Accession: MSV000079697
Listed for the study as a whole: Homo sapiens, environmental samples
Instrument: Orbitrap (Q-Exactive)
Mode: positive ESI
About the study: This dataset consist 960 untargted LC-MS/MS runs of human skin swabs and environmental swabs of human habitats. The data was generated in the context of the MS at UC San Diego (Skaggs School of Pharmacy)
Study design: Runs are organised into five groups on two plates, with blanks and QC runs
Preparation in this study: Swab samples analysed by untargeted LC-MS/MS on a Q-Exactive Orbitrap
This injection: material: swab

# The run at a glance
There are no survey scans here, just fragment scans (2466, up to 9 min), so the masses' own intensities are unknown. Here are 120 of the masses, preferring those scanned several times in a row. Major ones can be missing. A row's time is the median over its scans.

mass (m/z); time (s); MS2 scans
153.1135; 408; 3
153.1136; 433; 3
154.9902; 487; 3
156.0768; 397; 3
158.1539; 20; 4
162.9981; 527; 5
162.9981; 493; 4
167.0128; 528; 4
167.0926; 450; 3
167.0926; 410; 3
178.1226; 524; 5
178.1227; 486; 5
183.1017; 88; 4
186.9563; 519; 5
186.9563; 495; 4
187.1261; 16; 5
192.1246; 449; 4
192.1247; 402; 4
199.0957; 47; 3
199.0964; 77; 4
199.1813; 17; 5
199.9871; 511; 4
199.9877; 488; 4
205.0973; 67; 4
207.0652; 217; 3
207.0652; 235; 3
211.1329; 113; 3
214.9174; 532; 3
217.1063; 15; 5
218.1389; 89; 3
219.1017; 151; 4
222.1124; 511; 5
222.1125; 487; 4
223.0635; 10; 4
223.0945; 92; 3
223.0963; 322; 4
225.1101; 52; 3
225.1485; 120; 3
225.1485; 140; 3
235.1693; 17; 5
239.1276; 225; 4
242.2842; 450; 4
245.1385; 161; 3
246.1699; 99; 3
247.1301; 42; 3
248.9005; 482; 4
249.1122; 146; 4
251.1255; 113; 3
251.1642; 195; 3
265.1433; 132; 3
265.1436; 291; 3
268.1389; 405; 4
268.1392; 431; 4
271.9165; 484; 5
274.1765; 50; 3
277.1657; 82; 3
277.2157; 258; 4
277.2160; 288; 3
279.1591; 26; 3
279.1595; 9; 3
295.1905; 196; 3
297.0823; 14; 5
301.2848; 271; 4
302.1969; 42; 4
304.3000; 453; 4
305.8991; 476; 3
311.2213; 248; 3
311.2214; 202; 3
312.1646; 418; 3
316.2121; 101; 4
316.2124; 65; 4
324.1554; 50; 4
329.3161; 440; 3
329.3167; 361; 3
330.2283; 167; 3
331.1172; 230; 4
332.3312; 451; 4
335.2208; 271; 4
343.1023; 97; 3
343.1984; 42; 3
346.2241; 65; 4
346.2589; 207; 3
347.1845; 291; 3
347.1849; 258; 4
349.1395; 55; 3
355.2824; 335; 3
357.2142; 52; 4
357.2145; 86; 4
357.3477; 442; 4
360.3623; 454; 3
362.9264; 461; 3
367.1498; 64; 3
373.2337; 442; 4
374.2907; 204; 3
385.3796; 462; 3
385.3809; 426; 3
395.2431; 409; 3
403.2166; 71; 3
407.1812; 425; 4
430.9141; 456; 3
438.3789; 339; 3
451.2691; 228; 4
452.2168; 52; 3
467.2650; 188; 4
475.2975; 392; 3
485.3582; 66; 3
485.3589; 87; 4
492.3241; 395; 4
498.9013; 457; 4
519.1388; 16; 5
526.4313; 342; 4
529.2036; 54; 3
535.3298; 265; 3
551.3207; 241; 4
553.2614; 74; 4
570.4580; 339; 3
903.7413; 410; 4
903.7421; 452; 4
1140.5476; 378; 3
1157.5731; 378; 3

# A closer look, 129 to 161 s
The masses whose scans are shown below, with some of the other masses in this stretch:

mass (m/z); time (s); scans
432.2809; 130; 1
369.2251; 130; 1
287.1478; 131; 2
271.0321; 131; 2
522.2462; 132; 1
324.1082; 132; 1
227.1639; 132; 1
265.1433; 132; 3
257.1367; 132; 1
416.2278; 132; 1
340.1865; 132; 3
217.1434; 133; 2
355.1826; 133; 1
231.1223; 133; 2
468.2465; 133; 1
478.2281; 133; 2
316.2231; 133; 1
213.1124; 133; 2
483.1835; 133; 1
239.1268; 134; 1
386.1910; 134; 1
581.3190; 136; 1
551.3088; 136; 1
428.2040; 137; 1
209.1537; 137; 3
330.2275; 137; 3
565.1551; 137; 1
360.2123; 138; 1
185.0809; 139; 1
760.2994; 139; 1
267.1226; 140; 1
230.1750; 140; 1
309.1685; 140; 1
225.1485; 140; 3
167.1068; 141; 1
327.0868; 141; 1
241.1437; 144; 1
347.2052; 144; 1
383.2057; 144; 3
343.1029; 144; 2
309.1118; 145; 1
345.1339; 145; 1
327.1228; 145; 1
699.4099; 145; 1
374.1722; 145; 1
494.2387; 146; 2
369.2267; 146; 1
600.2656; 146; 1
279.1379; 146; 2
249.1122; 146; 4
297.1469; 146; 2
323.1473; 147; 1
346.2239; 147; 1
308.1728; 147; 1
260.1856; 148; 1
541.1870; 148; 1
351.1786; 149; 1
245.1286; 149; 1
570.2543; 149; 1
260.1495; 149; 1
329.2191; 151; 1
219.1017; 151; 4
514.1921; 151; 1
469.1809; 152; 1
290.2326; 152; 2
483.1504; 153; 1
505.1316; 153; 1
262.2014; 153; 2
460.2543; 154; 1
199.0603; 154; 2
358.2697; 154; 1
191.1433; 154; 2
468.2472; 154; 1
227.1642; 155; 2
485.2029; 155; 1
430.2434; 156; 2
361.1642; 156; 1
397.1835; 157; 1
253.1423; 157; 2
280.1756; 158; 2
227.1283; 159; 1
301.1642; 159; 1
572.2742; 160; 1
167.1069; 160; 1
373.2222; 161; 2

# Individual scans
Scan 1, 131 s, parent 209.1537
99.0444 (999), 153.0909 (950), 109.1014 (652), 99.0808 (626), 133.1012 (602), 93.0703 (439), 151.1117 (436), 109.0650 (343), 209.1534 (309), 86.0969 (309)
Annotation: Mass differences fit C4H8 to 153.0909. Low-mass fragments fit 151.1117 C10H15O+, 109.1014 C8H13+, 99.0808 C6H11O+, 99.0444 C5H7O2+, 93.0703 C7H9+.

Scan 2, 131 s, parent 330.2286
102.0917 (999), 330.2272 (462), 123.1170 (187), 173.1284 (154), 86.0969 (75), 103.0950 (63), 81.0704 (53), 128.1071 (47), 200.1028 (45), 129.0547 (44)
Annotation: Ion C17H32NO5+, likely [M+H]+ of C17H31NO5; structure open. Estimated probability 0.89. Class: Fatty Acyls.
Possible structures for C17H31NO5 [M+H]+ (probability): CCOC(=O)CCC(=O)OC1CC(C)(C)N(CCO)C(C)(C)C1 (in silico) 20% | CCOC(=O)CCC(=O)OC(C)N1C(C)(C)CC(O)CC1(C)C 3% | other 77%

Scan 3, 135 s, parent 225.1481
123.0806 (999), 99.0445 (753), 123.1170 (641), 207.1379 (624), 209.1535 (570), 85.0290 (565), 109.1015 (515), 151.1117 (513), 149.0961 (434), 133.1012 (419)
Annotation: The ion is C13H21O3+. Estimated probability 1.00.

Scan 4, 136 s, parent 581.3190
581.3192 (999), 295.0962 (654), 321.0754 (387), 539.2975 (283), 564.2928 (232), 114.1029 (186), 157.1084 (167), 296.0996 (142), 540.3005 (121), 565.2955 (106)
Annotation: Mass differences fit NH3 to 564.2928. Tentatively Hordatine B, COc1cc(C=CC(=O)NCCCCNC(=N)N)cc2c1OC(c1ccc(O)cc1)C2C(=O)NCCCCNC(=N)N or a related isomer (C29H40N8O5, [M+H]+). Estimated probability 0.51. Class: 2-arylbenzofuran flavonoids.
Possible structures for C29H40N8O5 [M+H]+ (probability): Hordatine B, COc1cc(C=CC(=O)NCCCCNC(=N)N)cc2c1OC(c1ccc(O)cc1)C2C(=O)NCCCCNC(=N)N 40% | COc1cc(C2Oc3ccc(C=CC(=O)NCCCCNC(=N)N)cc3C2C(=O)NCCCCNC(=N)N)ccc1O (in silico) 8% | other 52%

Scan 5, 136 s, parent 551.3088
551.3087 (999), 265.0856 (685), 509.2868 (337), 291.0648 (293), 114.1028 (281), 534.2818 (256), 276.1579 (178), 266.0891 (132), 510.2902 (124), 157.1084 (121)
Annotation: Mass differences fit NH3 to 534.2818. [M+H]+ of C28H38N8O4; best candidate, uncertain: Hordatine A, NC(N)=NCCCCNC(=O)C=Cc1ccc2c(c1)C(C(=O)NCCCCN=C(N)N)C(c1ccc(O)cc1)O2. Estimated probability 0.65.
Possible structures for C28H38N8O4 [M+H]+ (probability): Hordatine A, NC(N)=NCCCCNC(=O)C=Cc1ccc2c(c1)C(C(=O)NCCCCN=C(N)N)C(c1ccc(O)cc1)O2 65% | NNC=NCCCCNC(=O)C=Cc1ccc2c(c1)C(C(=O)NCCCCN=CNN)C(c1ccc(O)cc1)O2 4% | other 31%

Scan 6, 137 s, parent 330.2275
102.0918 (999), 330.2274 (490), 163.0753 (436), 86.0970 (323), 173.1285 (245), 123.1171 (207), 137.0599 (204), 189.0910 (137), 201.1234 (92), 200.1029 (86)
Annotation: Ion C17H32NO5+, likely [M+H]+ of C17H31NO5; structure open. This scan alone may not settle the call. Estimated probability 0.84.
Possible structures for C17H31NO5 [M+H]+ (probability): CCOC(=O)CCC(=O)OC1CC(C)(C)N(CCO)C(C)(C)C1 (in silico) 16% | CCOC(=O)CCC(=O)OC(C)N1C(C)(C)CC(O)CC1(C)C 3% | other 81%

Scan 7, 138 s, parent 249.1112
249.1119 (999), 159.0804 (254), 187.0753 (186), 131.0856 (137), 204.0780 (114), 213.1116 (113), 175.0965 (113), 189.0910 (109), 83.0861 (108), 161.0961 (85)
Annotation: The ion is C14H17O4+. Estimated probability 1.00.

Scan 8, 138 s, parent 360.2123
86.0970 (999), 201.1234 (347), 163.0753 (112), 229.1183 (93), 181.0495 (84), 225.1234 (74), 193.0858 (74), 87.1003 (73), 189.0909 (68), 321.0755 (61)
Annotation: Tentative composition C16H30N3O6+. Estimated probability 0.61.
Possible structures for C16H29N3O6 [M+H]+ (probability): Leu-Asp-Ile, CCC(C)C(NC(=O)C(CC(=O)O)NC(=O)C(N)CC(C)C)C(=O)O 14% | Leu-Asp-Leu, CC(C)CC(N)C(=O)NC(CC(=O)O)C(=O)NC(CC(C)C)C(=O)O 11% | Asp-Ile-Leu, CCC(C)C(NC(=O)C(N)CC(=O)O)C(=O)NC(CC(C)C)C(=O)O 7% | Ile-Asp-Ile, CCC(C)C(N)C(=O)NC(CC(=O)O)C(=O)NC(C(=O)O)C(C)CC 6% | Asp-Ile-Ile, CCC(C)C(NC(=O)C(NC(=O)C(N)CC(=O)O)C(C)CC)C(=O)O 5% | other 57%

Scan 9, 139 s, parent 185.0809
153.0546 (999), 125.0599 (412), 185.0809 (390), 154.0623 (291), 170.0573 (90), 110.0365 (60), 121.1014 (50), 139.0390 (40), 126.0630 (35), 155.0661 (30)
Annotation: [M+H]+ of 3,4,5-Trimethoxyphenol (C9H12O4); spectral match. COc1cc(O)cc(OC)c1OC

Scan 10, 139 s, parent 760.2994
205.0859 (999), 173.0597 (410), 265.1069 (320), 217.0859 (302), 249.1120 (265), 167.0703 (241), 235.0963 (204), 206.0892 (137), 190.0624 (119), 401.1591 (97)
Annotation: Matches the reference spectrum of Eleutheroside E. Formula C34H46O18, ion [M+NH4]+, structure COc1cc(C2OCC3C(c4cc(OC)c(OC5OC(CO)C(O)C(O)C5O)c(OC)c4)OCC23)cc(OC)c1OC1OC(CO)C(O)C(O)C1O. A positional isomer or stereoisomer could give the same spectrum.

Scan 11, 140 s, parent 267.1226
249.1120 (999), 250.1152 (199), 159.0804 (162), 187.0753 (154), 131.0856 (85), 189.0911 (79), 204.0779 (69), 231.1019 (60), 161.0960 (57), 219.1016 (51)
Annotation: Ion C14H19O5+, likely [M+H]+ of C14H18O5; structure open. Estimated probability 0.95.

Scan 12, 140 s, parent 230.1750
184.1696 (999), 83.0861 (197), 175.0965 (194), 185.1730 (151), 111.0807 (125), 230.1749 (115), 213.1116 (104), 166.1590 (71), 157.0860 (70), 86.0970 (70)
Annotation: Ion C12H24NO3+, likely [M+H]+ of C12H23NO3; structure open. Estimated probability 0.97.

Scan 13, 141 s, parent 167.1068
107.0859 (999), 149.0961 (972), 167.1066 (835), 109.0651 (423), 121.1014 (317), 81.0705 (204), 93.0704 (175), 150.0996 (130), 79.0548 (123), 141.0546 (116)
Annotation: The ion is C10H15O2+. Estimated probability 1.00.

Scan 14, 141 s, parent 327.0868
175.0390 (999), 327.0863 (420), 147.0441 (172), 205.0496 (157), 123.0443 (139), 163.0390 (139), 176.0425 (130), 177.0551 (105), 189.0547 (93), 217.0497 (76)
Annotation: The ion is C18H15O6+. Estimated probability 1.00.

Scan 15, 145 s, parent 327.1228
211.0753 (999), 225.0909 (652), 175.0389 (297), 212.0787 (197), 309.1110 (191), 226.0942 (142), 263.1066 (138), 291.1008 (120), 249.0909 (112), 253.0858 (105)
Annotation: The ion is C19H19O5+. Estimated probability 0.99.

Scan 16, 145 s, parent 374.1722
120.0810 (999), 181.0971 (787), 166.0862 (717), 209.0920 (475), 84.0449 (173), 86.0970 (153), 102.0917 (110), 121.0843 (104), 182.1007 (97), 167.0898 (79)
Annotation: Ion C19H24N3O5+, likely [M+H]+ of C19H23N3O5; structure open. Estimated probability 0.74.
Possible structures for C19H23N3O5 [M+H]+ (probability): O=C1CCC(C(=O)N2CCCC2C(=O)NC(Cc2ccccc2)C(=O)O)N1 (in silico) 12% | O=C1CCC(C(=O)NC(Cc2ccccc2)C(=O)N2CCCC2C(=O)O)N1 5% | other 83%

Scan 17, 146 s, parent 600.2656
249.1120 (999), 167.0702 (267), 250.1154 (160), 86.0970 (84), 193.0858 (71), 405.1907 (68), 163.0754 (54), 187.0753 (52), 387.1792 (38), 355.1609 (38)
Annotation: The ion is C28H42NO13+. Estimated probability 1.00.

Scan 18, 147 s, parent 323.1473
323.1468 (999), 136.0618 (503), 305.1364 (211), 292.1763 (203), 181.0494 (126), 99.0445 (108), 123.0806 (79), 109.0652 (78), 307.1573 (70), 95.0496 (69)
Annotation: Mass differences fit H2O to 305.1364. Ion C15H24NaO6+, likely [M+Na]+ of C15H24O6; structure open. Estimated probability 0.75.

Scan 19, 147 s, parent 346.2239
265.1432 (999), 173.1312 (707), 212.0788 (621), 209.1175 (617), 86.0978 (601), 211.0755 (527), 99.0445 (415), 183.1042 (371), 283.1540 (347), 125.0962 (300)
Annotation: Tentative composition C17H32NO6+. This scan alone may not settle the call.

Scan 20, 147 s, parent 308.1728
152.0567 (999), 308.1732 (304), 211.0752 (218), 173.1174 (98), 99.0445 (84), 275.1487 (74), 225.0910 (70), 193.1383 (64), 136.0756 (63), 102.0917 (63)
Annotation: Low-mass fragments fit 173.1174 C9H17O3+, 102.0917 C5H12NO+, 99.0445 C5H7O2+.

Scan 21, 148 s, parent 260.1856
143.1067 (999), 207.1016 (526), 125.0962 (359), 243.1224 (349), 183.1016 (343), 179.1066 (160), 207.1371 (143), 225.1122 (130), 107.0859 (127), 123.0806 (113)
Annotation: Ion C13H26NO4+, likely [M+NH4]+ of C13H22O4; structure open. Estimated probability 0.92.

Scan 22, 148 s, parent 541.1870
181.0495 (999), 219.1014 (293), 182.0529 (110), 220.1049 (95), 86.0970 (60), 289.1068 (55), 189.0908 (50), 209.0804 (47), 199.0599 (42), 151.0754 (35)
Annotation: Low-mass fragments fit 86.0970 C5H12N+. Candidate ion formulas, none certain: C20H33N2O15+, score 0.43.

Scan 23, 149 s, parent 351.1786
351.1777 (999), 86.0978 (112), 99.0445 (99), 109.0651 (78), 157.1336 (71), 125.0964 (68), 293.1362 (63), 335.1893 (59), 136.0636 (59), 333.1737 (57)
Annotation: Low-mass fragments fit 157.1336 C8H17N2O+, 109.0651 C7H9O+, 99.0445 C5H7O2+.

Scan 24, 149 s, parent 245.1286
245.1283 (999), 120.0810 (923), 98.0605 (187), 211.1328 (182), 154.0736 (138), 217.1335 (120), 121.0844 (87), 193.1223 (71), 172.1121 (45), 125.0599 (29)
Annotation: Mass differences fit CO to 217.1335. Tentatively cyclo(L-Phe-D-Pro), O=C1NC(Cc2ccccc2)C(=O)N2CCCC12 or a related isomer (C14H16N2O2, [M+H]+). Estimated probability 0.65.

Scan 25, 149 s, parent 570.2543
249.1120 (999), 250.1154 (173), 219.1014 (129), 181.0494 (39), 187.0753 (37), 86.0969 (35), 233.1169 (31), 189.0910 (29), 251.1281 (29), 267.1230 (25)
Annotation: Ion C27H40NO12+, likely [M+NH4]+ of C27H36O12; structure open. Estimated probability 1.00.

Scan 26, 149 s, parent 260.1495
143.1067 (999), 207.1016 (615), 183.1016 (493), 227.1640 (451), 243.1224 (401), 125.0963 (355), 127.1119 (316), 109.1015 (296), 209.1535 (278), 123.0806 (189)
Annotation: Ion C12H22NO5+, likely [M+NH4]+ of C12H18O5; structure open. Estimated probability 0.96.

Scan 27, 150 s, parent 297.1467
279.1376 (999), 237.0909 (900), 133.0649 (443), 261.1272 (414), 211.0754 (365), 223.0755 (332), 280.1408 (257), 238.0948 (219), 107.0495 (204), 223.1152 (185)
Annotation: Ion C19H21O3+, likely [M+H]+ of C19H20O3; structure open. Estimated probability 0.98.

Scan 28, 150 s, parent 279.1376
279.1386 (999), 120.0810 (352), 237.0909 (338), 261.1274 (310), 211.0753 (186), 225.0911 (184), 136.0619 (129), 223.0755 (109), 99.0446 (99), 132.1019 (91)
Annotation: Mass differences fit H2O to 261.1274, C3H6 to 237.0909, C4H8 to 223.0755, C5H8 to 211.0753. Low-mass fragments fit 136.0619 C5H6N5+, 132.1019 C6H14NO2+, 120.0810 C8H10N+, 99.0446 C5H7O2+. Candidate ion formulas, none certain: C11H23N2O4S+, score 0.22.

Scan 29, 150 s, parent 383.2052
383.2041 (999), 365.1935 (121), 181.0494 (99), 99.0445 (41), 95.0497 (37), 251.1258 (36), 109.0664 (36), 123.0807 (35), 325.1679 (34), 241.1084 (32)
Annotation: Low-mass fragments fit 99.0445 C5H7O2+, 95.0497 C6H7O+. Candidate ion formulas, none certain: C14H32N4O6P+, score 0.13.

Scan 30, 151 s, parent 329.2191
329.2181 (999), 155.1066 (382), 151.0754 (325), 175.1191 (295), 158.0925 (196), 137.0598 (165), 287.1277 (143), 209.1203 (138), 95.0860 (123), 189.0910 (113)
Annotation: Ion C15H29N4O4+, likely [M+H]+ of C15H28N4O4; structure open. Estimated probability 0.87. Class: Carboxylic acids and derivatives. This scan alone may not settle the call.

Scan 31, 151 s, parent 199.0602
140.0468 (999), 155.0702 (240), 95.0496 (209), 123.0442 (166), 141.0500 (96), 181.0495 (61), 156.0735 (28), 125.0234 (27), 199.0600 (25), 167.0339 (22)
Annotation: Neutral formula C9H10O5 ([M+H]+); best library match Syringic acid, SMILES c1(O)c(OC)cc(C(=O)O)cc1OC.

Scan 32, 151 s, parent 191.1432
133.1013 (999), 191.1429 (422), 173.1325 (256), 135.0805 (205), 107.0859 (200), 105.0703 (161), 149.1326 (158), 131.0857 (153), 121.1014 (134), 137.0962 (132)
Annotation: The ion is C13H19O+. Estimated probability 1.00.

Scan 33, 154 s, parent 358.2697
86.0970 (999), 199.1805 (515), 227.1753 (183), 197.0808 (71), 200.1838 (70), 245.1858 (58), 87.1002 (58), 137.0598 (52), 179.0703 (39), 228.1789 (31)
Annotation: Ion C18H36N3O4+, likely [M+H]+ of C18H35N3O4; structure open. Estimated probability 0.96.
Possible structures for C18H35N3O4 [M+H]+ (probability): Leu-leu-leu, CC(C)CC(N)C(=O)NC(CC(C)C)C(=O)NC(CC(C)C)C(=O)O 15% | Ile-Ile-Ile, CCC(C)C(N)C(=O)NC(C(=O)NC(C(=O)O)C(C)CC)C(C)CC 4% | other 81%

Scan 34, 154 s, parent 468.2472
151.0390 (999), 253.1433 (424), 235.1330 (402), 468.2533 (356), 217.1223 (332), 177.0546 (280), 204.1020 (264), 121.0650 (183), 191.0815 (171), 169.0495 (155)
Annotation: Tentative composition C20H38NO11+. Estimated probability 0.77.

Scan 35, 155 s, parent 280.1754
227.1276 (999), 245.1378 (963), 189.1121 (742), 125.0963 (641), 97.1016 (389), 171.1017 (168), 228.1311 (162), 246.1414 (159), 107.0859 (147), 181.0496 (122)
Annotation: Ion C12H26NO6+, likely [M+NH4]+ of C12H22O6; structure open. Estimated probability 0.98.

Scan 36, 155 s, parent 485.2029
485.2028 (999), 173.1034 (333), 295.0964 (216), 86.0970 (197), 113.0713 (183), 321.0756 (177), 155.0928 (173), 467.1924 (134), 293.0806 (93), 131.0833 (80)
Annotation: Mass differences fit H2O to 467.1924. Low-mass fragments fit 173.1034 C6H13N4O2+, 155.0928 C6H11N4O+, 113.0713 C5H9N2O+, 86.0970 C5H12N+. Candidate ion formulas, none certain: C24H29N4O7+, score 0.44; C22H28F3N4O5+, score 0.11.

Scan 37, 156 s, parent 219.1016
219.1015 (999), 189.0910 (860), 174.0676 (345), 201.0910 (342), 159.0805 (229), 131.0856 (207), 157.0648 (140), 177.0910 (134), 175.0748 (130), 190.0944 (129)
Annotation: The ion is C13H15O3+. Estimated probability 1.00.

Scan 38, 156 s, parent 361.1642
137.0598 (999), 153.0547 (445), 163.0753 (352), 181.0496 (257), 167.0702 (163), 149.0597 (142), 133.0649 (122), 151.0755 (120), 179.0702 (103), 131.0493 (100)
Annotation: The ion is C20H25O6+. Estimated probability 1.00.

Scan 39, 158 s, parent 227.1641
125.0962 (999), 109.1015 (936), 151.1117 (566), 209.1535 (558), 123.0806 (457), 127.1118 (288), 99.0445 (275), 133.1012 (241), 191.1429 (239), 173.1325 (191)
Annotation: The ion is C13H23O3+. Estimated probability 1.00.

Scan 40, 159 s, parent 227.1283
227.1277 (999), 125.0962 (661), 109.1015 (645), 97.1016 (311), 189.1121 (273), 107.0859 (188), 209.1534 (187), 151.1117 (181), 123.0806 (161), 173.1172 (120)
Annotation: Comes out with scan 35, and together they fit one molecule, C12H22O6, as [M+NH4]+ there and [M+H-2H2O]+ here. The ion is then C12H19O4+.

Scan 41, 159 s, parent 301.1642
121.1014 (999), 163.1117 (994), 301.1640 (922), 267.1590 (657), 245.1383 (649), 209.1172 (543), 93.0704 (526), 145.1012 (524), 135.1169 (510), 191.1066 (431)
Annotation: The ion is C15H25O6+. Estimated probability 0.99.

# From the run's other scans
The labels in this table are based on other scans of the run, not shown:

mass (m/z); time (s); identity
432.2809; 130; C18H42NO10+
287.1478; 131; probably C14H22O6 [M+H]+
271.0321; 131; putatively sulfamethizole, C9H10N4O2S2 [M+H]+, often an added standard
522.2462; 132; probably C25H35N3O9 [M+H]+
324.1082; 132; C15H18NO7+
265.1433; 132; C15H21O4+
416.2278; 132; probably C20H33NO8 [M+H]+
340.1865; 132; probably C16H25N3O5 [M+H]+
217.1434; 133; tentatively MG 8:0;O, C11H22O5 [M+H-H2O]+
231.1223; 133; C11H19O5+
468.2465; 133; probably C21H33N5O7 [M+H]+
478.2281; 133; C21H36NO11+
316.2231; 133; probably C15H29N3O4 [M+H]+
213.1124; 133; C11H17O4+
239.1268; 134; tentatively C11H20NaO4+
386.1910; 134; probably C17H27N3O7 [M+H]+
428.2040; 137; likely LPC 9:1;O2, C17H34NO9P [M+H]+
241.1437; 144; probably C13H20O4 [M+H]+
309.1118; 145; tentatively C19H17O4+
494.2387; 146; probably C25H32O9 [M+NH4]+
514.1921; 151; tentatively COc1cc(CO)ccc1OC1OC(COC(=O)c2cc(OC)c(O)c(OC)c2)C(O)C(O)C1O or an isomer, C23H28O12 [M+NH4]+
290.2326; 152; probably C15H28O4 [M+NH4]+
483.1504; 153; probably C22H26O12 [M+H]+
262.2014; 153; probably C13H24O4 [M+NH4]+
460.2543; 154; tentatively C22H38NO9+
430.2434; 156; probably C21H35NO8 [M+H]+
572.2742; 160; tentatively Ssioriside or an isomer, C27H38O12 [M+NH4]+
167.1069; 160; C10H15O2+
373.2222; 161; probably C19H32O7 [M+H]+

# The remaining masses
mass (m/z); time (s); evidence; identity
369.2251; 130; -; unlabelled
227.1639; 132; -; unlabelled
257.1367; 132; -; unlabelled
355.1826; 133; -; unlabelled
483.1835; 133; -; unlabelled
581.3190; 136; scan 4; tentatively Hordatine B or an isomer, C29H40N8O5 [M+H]+
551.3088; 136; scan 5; tentatively Hordatine A, C28H38N8O4 [M+H]+
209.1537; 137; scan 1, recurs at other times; unlabelled (perhaps background, or a peak's tail)
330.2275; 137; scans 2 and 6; probably C17H31NO5 [M+H]+
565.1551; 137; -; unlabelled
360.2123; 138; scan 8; tentatively C16H30N3O6+
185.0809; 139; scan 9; putatively 3,4,5-Trimethoxyphenol, C9H12O4 [M+H]+
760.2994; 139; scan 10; putatively Eleutheroside E or an isomer, C34H46O18 [M+NH4]+
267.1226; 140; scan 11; probably C14H18O5 [M+H]+
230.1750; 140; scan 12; probably C12H23NO3 [M+H]+
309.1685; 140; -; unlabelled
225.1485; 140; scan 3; C13H21O3+
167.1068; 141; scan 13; C10H15O2+
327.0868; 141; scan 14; C18H15O6+
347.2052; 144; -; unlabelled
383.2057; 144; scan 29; unlabelled
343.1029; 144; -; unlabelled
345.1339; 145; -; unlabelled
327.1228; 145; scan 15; C19H19O5+
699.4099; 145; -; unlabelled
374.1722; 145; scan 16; probably C19H23N3O5 [M+H]+
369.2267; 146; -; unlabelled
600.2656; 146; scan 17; C28H42NO13+
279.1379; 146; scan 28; unlabelled
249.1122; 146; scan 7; C14H17O4+
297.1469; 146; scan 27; probably C19H20O3 [M+H]+
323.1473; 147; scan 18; probably C15H24O6 [M+Na]+
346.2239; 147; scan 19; tentatively C17H32NO6+
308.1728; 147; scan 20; unlabelled
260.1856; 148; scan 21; probably C13H22O4 [M+NH4]+
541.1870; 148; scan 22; unlabelled
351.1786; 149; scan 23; unlabelled
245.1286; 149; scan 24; tentatively cyclo(L-Phe-D-Pro) or an isomer, C14H16N2O2 [M+H]+
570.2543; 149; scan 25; probably C27H36O12 [M+NH4]+
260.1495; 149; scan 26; probably C12H18O5 [M+NH4]+
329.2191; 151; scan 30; probably C15H28N4O4 [M+H]+
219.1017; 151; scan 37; C13H15O3+
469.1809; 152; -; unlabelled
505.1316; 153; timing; probably [M+Na]+ of the molecule that gives 483.1504 (C22H26O12)
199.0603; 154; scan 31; putatively Syringic acid, C9H10O5 [M+H]+
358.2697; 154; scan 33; probably C18H35N3O4 [M+H]+
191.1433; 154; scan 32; C13H19O+
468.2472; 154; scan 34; tentatively C20H38NO11+
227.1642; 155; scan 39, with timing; probably [M+H-H2O]+ of the molecule that gives 262.2014 (C13H24O4)
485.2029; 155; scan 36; unlabelled
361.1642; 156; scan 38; C20H25O6+
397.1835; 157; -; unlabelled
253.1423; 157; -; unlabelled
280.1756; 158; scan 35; probably C12H22O6 [M+NH4]+
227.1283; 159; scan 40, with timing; probably [M+H-2H2O]+ of the molecule that gives 280.1756 (C12H22O6)
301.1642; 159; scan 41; C15H25O6+

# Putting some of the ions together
- At 153 s, 2 masses probably come from one molecule, C22H26O12: 483.1504 [M+H]+ and 505.1316 [M+Na]+.
- At 153 s, 2 masses probably come from one molecule, C13H24O4: 262.2014 [M+NH4]+ and 227.1642 [M+H-H2O]+.
- At 158 s, 2 masses probably come from one molecule, C12H22O6: 280.1756 [M+NH4]+ and 227.1283 [M+H-2H2O]+.